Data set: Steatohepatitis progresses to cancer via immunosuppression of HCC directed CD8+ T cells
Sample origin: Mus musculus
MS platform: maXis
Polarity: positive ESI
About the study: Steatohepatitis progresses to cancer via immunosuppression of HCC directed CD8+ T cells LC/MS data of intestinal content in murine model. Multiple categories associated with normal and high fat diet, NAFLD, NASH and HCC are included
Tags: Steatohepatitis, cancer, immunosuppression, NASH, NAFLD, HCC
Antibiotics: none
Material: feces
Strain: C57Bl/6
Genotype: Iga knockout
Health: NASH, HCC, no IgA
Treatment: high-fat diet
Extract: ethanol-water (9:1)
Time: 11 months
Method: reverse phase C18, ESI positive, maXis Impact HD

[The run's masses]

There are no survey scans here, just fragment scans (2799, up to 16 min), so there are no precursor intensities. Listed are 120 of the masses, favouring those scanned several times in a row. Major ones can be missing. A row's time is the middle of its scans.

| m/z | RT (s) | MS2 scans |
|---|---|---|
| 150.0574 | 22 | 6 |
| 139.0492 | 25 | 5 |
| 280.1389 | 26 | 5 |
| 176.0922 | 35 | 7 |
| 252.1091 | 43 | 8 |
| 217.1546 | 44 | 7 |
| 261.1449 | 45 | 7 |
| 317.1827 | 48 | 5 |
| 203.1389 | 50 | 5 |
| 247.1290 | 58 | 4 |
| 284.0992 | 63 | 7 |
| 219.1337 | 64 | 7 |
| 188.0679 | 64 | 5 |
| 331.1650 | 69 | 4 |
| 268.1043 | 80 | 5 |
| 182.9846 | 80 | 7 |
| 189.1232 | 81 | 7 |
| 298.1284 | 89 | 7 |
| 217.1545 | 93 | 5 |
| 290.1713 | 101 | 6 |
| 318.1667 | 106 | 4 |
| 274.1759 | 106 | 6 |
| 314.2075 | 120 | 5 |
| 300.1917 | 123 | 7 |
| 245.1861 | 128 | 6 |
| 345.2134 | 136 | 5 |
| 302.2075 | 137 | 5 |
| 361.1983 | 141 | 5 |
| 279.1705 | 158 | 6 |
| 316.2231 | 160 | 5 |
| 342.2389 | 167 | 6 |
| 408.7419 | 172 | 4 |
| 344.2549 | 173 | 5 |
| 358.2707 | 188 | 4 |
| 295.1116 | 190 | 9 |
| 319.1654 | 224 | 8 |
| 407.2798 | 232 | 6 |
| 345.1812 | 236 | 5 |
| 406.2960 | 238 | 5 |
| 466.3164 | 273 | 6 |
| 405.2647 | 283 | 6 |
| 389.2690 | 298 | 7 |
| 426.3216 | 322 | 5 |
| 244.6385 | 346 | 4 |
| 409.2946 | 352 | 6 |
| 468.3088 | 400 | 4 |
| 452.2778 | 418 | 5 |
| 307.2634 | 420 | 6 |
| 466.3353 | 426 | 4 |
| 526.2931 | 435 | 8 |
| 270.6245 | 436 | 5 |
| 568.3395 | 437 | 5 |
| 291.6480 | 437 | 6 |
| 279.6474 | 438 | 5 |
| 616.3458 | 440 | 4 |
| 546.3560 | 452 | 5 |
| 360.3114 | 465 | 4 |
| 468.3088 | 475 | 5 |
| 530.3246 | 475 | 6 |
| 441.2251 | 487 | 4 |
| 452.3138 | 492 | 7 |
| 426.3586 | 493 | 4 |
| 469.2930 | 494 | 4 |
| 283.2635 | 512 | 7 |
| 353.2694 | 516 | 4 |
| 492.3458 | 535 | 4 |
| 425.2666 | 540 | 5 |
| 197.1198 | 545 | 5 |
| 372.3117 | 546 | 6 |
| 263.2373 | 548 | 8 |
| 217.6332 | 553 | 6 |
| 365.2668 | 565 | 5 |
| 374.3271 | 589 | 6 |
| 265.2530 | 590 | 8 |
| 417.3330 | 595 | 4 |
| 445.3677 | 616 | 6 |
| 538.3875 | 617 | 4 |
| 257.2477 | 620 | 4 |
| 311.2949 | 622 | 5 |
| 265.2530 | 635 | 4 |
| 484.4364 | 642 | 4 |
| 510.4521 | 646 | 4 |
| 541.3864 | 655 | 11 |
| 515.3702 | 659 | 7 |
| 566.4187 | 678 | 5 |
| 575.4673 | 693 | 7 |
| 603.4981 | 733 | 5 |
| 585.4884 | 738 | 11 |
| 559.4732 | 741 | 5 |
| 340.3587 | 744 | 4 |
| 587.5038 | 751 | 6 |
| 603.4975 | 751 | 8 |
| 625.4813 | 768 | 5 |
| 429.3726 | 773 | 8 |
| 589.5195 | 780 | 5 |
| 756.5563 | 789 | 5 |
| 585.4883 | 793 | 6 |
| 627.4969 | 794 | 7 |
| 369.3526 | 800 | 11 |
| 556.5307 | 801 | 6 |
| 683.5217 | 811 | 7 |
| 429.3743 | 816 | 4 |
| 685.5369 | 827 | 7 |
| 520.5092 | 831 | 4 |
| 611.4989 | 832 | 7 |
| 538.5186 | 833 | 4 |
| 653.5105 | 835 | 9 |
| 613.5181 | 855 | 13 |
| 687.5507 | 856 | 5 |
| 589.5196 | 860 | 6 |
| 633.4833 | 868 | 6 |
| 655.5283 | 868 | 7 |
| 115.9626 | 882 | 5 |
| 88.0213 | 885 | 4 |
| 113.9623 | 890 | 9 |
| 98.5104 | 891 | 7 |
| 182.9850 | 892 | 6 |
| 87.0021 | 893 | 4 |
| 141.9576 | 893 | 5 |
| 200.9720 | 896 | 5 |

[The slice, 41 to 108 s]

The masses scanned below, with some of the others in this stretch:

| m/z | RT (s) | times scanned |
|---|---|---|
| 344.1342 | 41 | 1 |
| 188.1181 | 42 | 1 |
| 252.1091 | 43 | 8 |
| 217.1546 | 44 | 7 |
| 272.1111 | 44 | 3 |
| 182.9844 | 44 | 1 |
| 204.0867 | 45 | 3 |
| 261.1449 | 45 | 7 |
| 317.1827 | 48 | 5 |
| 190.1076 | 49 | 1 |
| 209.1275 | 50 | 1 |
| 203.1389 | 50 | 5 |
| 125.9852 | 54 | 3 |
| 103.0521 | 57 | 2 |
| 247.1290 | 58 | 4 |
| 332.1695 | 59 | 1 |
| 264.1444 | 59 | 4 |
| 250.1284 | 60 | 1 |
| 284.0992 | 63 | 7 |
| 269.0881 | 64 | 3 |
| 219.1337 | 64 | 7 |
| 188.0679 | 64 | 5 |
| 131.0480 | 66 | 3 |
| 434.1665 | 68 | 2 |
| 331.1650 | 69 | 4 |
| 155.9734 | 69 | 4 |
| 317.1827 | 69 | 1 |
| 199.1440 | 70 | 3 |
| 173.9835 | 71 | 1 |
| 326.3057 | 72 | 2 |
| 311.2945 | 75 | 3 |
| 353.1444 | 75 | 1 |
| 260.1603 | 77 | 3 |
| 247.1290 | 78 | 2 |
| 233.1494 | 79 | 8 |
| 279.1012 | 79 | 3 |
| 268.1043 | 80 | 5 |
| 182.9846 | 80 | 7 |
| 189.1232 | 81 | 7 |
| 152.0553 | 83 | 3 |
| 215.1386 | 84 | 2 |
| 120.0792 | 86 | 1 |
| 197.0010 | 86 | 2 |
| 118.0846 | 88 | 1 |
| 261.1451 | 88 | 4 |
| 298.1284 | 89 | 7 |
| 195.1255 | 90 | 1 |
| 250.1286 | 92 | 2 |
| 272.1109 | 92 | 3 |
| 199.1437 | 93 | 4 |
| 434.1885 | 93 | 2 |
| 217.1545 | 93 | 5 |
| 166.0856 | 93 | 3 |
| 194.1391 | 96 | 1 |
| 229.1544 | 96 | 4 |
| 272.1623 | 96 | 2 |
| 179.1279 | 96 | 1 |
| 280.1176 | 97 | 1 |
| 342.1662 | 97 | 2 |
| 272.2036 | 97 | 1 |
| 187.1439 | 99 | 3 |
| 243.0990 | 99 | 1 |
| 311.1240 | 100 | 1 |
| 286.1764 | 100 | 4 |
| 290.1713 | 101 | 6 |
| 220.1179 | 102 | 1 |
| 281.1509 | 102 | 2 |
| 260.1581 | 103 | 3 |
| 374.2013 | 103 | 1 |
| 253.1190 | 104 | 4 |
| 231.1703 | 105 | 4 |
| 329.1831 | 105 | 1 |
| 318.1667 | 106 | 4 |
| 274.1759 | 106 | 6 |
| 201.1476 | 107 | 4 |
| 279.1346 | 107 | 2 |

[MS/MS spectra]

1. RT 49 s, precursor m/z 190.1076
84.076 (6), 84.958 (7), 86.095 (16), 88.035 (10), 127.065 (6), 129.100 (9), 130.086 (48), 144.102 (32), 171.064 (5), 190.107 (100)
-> Ion formula C8H16NO4+; adduct and structure open. Confidence 1.00. Likely class: Carboxylic acids and derivatives.
Annotated peaks:
- m/z 190.107 C8H16NO4+ precursor
- m/z 144.102 C7H14NO2+ (CH2O2 lost)
- m/z 130.086 C6H12NO2+ (C2H4O2 lost)
- m/z 86.095 C5H12N+

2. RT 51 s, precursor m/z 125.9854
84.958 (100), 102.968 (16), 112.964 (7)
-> Reads as calcium adduct ion (CaC3H4NO2+). A better scan would help confirm this. Confidence 0.67.

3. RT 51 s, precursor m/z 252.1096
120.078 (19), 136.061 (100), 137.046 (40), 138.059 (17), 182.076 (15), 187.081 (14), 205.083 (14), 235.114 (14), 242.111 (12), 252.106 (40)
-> Likely formula C10H13N5O3 ([M+H]+, ion C10H14N5O3+). A better scan would help confirm this. Confidence 0.84.
Annotated peaks:
- m/z 252.106 C10H14N5O3+ precursor
- m/z 137.046 C5H5N4O+
- m/z 136.061 C5H6N5+
Ranked candidates for C10H13N5O3 [M+H]+:
- cordycepin, Nc1ncnc2c1ncn2C1OC(CO)CC1O, p=24%
- 5'-deoxyadenosine, CC1OC(n2cnc3c(N)ncnc32)C(O)C1O, p=6%
- Deoxyadenosine, Nc1ncnc2c1ncn2C1CC(O)C(CO)O1, p=4%
- Oxetanocin A, Nc1ncnc2c1ncn2C1OC(CO)C1CO, p=4%
- something else, p=62%

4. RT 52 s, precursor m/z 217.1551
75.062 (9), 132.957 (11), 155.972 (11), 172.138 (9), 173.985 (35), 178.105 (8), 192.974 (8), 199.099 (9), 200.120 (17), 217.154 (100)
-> Best ion formula, uncertain: C10H21N2O3+. A better scan would help confirm this.

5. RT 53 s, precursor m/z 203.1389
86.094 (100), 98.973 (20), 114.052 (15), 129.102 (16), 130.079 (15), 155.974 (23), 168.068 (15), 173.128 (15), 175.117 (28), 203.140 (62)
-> Ion formula C9H19N2O3+; adduct and structure open. A better scan would help confirm this. Much of the strong signal is not assigned to this ion.

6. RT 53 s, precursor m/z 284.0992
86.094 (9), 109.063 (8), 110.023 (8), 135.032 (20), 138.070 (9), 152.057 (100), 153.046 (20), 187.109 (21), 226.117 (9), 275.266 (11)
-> Best ion formula, uncertain: C10H14N5O5+. Confidence 0.59.
Annotated peaks:
- m/z 152.057 C5H6N5O+
- m/z 135.032 C7H5NO2+•
- m/z 110.023 C5H4NO2+

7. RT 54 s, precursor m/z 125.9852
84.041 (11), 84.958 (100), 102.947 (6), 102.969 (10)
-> Reads as calcium adduct ion (CaC3H4NO2+). Confidence 0.89.

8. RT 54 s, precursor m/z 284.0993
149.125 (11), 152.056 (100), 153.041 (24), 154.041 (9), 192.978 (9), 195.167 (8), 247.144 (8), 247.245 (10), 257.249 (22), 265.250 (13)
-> Best ion formula, uncertain: C10H14N5O5+. Confidence 0.86.
Annotated peaks:
- m/z 153.041 C5H5N4O2+
- m/z 152.056 C5H6N5O+
Ranked candidates for C10H13N5O5 [M+H]+:
- Guanosine, Nc1nc2c(ncn2C2OC(CO)C(O)C2O)c(=O)[nH]1, p=19%
- N=C1N=CN=C2N(C3OC(CO)C(O)C3O)C=NC12O, p=3%
- Nc1c2ncn(C3OC(CO)C(O)C3O)c2nc[n+]1[O-], p=3%
- something else, p=75%

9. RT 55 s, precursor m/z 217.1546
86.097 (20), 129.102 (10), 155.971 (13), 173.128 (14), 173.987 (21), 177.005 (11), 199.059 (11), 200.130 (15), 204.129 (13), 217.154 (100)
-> Ion formula C10H21N2O3+; adduct and structure open. A better scan would help confirm this.

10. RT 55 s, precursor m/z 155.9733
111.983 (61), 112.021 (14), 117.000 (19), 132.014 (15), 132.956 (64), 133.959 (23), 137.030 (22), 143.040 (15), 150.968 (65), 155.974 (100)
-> Precursor loses CO2 to 111.983.

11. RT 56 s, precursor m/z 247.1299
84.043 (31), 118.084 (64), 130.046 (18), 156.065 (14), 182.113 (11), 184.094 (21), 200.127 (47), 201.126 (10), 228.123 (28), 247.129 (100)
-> Best ion formula, uncertain: C10H19N2O5+. A better scan would help confirm this.

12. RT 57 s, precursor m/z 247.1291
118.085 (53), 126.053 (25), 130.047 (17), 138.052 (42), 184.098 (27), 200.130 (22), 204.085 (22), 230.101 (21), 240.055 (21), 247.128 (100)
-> Likely formula C10H18N2O5 ([M+H]+, ion C10H19N2O5+).

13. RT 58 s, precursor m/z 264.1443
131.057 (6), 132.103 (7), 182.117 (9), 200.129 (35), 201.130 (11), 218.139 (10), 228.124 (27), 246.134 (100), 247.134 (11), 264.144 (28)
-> Ion formula C11H22NO6+; adduct and structure open. A better scan would help confirm this. Confidence 0.92.
Annotated peaks:
- m/z 264.144 C11H22NO6+ precursor
- m/z 246.134 C11H20NO5+ (H2O lost)
- m/z 182.117 C10H16NO2+

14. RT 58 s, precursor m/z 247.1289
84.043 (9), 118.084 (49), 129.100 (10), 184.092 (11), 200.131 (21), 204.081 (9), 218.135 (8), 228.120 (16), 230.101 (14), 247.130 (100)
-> Precursor loses NH3 to 230.101. Low-mass fragments fit 84.043 C4H6NO+. Commonly read as 84.043 (glutamate or glutamine fragment), though other structures fit.

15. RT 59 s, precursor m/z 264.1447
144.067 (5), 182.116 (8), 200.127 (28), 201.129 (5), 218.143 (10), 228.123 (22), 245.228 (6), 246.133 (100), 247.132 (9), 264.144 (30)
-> Ion formula C11H22NO6+; adduct and structure open. A better scan would help confirm this. Confidence 0.92.
Annotated peaks:
- m/z 264.144 C11H22NO6+ precursor
- m/z 246.133 C11H20NO5+ (H2O lost)
- m/z 228.123 C11H18NO4+ (2 H2O lost)
- m/z 200.127 C10H18NO3+ (CH2O2 + H2O lost)
- m/z 182.116 C10H16NO2+

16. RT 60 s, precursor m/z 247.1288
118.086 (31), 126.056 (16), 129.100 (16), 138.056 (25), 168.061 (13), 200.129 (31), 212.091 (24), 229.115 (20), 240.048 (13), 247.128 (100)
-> Best ion formula, uncertain: C10H19N2O5+. A better scan would help confirm this.

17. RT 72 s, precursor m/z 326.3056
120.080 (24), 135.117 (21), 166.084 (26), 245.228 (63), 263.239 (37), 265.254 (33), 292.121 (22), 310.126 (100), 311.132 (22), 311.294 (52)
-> Ion formula C20H40NO2+; adduct and structure open. Much of the strong signal is not assigned to this ion.

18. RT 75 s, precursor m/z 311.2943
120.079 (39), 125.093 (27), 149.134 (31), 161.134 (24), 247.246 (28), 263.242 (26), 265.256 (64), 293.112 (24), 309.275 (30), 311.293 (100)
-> Best ion formula, uncertain: C20H39O2+. Much of the strong signal is not assigned to this ion.

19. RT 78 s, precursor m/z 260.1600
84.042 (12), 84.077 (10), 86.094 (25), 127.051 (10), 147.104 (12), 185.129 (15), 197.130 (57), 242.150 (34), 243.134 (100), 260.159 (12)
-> Likely formula C11H21N3O4 ([M+H]+, ion C11H22N3O4+). Confidence 0.73. Likely class: Carboxylic acids and derivatives.
Annotated peaks:
- m/z 260.159 C11H22N3O4+ precursor
- m/z 243.134 C11H19N2O4+ (NH3 lost)
- m/z 242.150 C11H20N3O3+ (H2O lost)
- m/z 147.104 C10H13N+•
Ranked candidates:
- Pyroglutamylleucine, CC(C)CC(NC(=O)C1CCC(=O)N1)C(=O)O as [M+NH4]+, p=14%
- 2,6,9-triamino-4,4-dimethyl-5,9-dioxononanoic acid, CC(C)(CC(N)C(=O)O)C(=O)C(N)CCC(N)=O as [M+H]+, p=3%
- something else, p=83%

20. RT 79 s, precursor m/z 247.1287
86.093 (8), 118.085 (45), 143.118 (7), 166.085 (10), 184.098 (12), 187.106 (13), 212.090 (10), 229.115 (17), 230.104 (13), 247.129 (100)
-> Likely formula C10H18N2O5 ([M+H]+, ion C10H19N2O5+).

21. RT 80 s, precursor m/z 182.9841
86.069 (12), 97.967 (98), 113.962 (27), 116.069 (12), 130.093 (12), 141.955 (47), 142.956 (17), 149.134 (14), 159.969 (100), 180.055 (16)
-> Likely inorganic or metal-containing ion. Confidence 0.80.

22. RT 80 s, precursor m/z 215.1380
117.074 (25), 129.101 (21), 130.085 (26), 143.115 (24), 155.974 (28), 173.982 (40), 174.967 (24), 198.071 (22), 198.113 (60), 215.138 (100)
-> Best ion formula, uncertain: C10H19N2O3+. A better scan would help confirm this.

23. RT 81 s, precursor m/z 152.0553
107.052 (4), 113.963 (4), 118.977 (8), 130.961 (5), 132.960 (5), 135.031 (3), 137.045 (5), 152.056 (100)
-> Best ion formula, uncertain: C4H10NO5+. A better scan would help confirm this.

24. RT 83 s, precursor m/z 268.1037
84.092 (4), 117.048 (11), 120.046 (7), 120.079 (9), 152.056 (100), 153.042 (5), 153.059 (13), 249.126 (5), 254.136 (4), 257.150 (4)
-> Likely formula C10H13N5O4 ([M+H]+, ion C10H14N5O4+). Confidence 0.83.
Annotated peaks:
- m/z 152.056 C5H6N5O+

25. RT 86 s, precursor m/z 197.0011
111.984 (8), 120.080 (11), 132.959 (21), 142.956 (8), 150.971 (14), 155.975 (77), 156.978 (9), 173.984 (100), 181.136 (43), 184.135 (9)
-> Likely inorganic or metal-containing ion. Confidence 0.80.

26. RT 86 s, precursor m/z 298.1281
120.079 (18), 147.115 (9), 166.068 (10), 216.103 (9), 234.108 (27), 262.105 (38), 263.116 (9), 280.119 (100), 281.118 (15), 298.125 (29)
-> Best ion formula, uncertain: C14H20NO6+.

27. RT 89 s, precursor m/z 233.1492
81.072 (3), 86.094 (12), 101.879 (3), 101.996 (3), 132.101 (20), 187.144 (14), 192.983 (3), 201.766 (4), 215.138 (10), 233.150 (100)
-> Likely formula C10H20N2O4 ([M+H]+, ion C10H21N2O4+).

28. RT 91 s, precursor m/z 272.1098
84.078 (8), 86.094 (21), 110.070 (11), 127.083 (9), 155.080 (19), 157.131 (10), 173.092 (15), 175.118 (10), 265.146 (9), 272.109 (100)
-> Best ion formula, uncertain: C10H19NNaO6+. This ion alone may not settle the call.

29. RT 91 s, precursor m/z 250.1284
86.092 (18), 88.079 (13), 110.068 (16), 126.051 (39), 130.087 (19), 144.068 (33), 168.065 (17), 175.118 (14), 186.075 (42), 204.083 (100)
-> Ion formula C10H20NO6+; adduct and structure open. A better scan would help confirm this. Much of the strong signal is not assigned to this ion.

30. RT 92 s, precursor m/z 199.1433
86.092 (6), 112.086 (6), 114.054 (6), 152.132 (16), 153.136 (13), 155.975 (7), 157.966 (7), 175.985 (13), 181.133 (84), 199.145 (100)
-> Precursor loses H2O to 181.133. Low-mass fragments fit 114.054 C5H8NO2+. Ranked ion formulas (unconfirmed): C10H19N2O2+, score 0.38.

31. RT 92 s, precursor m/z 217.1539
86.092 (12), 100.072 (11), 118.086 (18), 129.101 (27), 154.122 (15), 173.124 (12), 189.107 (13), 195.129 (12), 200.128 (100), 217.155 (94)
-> Likely formula C10H20N2O3 ([M+H]+, ion C10H21N2O3+). Confidence 0.91. Likely class: Carboxylic acids and derivatives. A better scan would help confirm this.
Annotated peaks:
- m/z 217.155 C10H21N2O3+ precursor
- m/z 200.128 C10H18NO3+ (NH3 lost)
- m/z 154.122 C9H16NO+ (CH5NO2 lost)
- m/z 129.101 C6H13N2O+ (C4H8O2 lost)
- m/z 118.086 C5H12NO2+ (C5H9NO lost)
Ranked candidates for C10H20N2O3 [M+H]+:
- 2-(5-aminopentanoylamino)-3-methylbutanoic acid, CC(C)C(NC(=O)CCCCN)C(=O)O, p=31%
- something else, p=69%

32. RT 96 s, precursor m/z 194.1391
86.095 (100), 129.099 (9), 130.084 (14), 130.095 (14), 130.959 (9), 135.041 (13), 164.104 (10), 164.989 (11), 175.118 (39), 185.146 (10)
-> Not annotated.

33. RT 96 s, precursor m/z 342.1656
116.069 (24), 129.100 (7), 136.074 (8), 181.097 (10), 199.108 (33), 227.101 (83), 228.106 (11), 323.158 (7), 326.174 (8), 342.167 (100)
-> Best ion formula, uncertain: C15H24N3O6+. A better scan would help confirm this. Confidence 0.70.
Annotated peaks:
- m/z 342.167 C15H24N3O6+ precursor
- m/z 227.101 C10H15N2O4+
- m/z 181.097 C9H13N2O2+
- m/z 136.074 C8H10NO+

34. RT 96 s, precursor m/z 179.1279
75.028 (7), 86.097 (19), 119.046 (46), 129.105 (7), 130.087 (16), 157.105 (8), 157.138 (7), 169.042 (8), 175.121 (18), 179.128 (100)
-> Low-mass fragments fit 86.097 C5H12N+. Commonly read as 86.097 (leucine or isoleucine immonium), though other structures fit.

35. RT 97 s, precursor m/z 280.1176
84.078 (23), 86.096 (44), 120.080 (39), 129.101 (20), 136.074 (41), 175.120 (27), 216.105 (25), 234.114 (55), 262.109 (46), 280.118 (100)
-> Best ion formula, uncertain: C14H18NO5+.

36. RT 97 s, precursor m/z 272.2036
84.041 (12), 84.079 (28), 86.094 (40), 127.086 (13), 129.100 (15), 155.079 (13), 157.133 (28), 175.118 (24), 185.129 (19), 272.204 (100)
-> No confident match or formula.

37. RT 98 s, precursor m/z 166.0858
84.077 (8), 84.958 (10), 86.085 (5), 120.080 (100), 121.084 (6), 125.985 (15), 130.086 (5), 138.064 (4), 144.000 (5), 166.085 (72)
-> [M+H]+ of C9H11NO2; best candidate, uncertain: Phenylalanine, NC(Cc1ccccc1)C(=O)O. Confidence 0.53. Likely class: Carboxylic acids and derivatives.
Annotated peaks:
- m/z 166.085 C9H12NO2+ precursor
- m/z 120.080 C8H10N+ (CH2O2 lost)
Ranked candidates for C9H11NO2 [M+H]+:
- Phenylalanine, NC(Cc1ccccc1)C(=O)O, p=53%
- something else, p=47%

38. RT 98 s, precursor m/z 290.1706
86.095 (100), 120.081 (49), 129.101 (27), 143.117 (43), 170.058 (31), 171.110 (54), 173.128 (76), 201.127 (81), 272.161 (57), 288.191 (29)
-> Ion formula C12H24N3O5+; adduct and structure open. A better scan would help confirm this.

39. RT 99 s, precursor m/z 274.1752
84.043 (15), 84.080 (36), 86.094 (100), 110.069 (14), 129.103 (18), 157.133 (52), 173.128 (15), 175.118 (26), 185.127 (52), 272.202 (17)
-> Likely formula C12H23N3O4 ([M+H]+, ion C12H24N3O4+).

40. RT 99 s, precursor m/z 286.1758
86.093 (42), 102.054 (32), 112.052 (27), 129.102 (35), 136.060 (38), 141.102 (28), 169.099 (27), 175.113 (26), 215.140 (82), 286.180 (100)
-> Low-mass fragments fit 141.102 C7H13N2O+, 102.054 C4H8NO2+.

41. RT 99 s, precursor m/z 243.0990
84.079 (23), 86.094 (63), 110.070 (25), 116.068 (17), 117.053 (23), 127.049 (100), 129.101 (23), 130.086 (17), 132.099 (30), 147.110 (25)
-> Ion formula C10H15N2O5+; adduct and structure open. A better scan would help confirm this.

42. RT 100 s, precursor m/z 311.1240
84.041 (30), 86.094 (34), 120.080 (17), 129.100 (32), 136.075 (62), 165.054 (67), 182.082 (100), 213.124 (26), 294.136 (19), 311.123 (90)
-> Ion formula C14H19N2O6+; adduct and structure open. A better scan would help confirm this.

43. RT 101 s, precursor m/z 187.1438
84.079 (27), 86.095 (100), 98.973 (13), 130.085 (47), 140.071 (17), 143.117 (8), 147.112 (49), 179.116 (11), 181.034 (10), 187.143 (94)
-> Ion formula C9H19N2O2+; adduct and structure open. A better scan would help confirm this.

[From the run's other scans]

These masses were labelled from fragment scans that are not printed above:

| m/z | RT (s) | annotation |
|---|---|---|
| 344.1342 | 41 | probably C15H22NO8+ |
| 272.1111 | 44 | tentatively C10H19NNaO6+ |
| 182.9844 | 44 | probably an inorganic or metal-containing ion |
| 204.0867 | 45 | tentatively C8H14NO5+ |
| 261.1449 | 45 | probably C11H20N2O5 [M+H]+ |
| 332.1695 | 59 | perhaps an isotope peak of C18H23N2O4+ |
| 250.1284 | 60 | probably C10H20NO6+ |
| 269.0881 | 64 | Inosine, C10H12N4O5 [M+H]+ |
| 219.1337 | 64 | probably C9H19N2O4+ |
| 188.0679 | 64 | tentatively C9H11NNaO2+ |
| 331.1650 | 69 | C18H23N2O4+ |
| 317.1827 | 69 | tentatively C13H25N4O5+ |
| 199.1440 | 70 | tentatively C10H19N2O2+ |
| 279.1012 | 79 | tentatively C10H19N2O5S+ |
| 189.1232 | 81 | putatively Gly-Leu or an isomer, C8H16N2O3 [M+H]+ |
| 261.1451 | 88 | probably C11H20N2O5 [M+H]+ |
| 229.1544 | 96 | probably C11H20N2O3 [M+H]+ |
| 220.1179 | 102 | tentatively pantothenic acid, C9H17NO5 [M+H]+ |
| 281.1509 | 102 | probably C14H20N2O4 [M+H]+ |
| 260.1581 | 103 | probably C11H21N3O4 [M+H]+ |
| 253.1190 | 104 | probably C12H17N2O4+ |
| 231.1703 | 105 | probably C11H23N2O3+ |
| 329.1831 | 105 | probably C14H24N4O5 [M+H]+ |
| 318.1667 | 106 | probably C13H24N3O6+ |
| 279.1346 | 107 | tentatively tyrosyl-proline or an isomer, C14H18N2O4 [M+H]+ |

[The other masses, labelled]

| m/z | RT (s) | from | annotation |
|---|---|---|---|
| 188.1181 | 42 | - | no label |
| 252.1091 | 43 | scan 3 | probably C10H13N5O3 [M+H]+ |
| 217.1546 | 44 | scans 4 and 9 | tentatively C10H21N2O3+ |
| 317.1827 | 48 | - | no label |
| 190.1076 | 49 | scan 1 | C8H16NO4+ |
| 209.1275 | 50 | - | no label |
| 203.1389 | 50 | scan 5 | probably C9H19N2O3+ (the spectrum may be mixed) |
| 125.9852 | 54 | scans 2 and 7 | probably a calcium adduct ion |
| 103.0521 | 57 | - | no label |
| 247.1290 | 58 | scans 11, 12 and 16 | probably C10H18N2O5 [M+H]+ |
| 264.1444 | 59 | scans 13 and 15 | probably C11H22NO6+ |
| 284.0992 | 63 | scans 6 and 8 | tentatively C10H14N5O5+ |
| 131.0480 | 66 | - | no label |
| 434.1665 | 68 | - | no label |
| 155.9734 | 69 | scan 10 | no label |
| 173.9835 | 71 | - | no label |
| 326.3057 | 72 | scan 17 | probably C20H40NO2+ (the spectrum may be mixed) |
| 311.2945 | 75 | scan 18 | tentatively C20H39O2+ (the spectrum may be mixed) |
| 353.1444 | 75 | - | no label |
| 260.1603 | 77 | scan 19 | probably C11H21N3O4 [M+H]+ |
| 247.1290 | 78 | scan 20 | probably C10H18N2O5 [M+H]+ |
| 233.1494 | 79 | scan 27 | probably C10H20N2O4 [M+H]+ |
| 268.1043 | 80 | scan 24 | probably C10H13N5O4 [M+H]+ |
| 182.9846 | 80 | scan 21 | probably an inorganic or metal-containing ion |
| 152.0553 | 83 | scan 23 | tentatively C4H10NO5+ |
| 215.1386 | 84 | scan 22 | tentatively C10H19N2O3+ |
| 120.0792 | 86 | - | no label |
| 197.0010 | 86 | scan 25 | probably an inorganic or metal-containing ion |
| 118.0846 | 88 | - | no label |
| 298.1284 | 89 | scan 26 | tentatively C14H20NO6+ |
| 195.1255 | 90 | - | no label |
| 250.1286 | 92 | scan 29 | probably C10H20NO6+ (the spectrum may be mixed) |
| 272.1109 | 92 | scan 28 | tentatively C10H19NNaO6+ |
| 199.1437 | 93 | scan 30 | no label |
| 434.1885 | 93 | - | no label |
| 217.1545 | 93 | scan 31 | probably C10H20N2O3 [M+H]+ |
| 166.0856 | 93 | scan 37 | tentatively Phenylalanine, C9H11NO2 [M+H]+ |
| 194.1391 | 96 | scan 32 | no label |
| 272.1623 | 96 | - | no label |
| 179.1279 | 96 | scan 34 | no label |
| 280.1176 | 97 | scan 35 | tentatively C14H18NO5+ |
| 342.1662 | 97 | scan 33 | tentatively C15H24N3O6+ |
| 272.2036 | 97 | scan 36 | no label |
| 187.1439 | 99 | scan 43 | probably C9H19N2O2+ |
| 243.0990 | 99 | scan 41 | probably C10H15N2O5+ |
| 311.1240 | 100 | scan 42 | probably C14H19N2O6+ |
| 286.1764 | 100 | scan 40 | no label |
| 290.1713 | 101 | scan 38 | probably C12H24N3O5+ |
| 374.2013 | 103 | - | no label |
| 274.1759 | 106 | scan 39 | probably C12H23N3O4 [M+H]+ |
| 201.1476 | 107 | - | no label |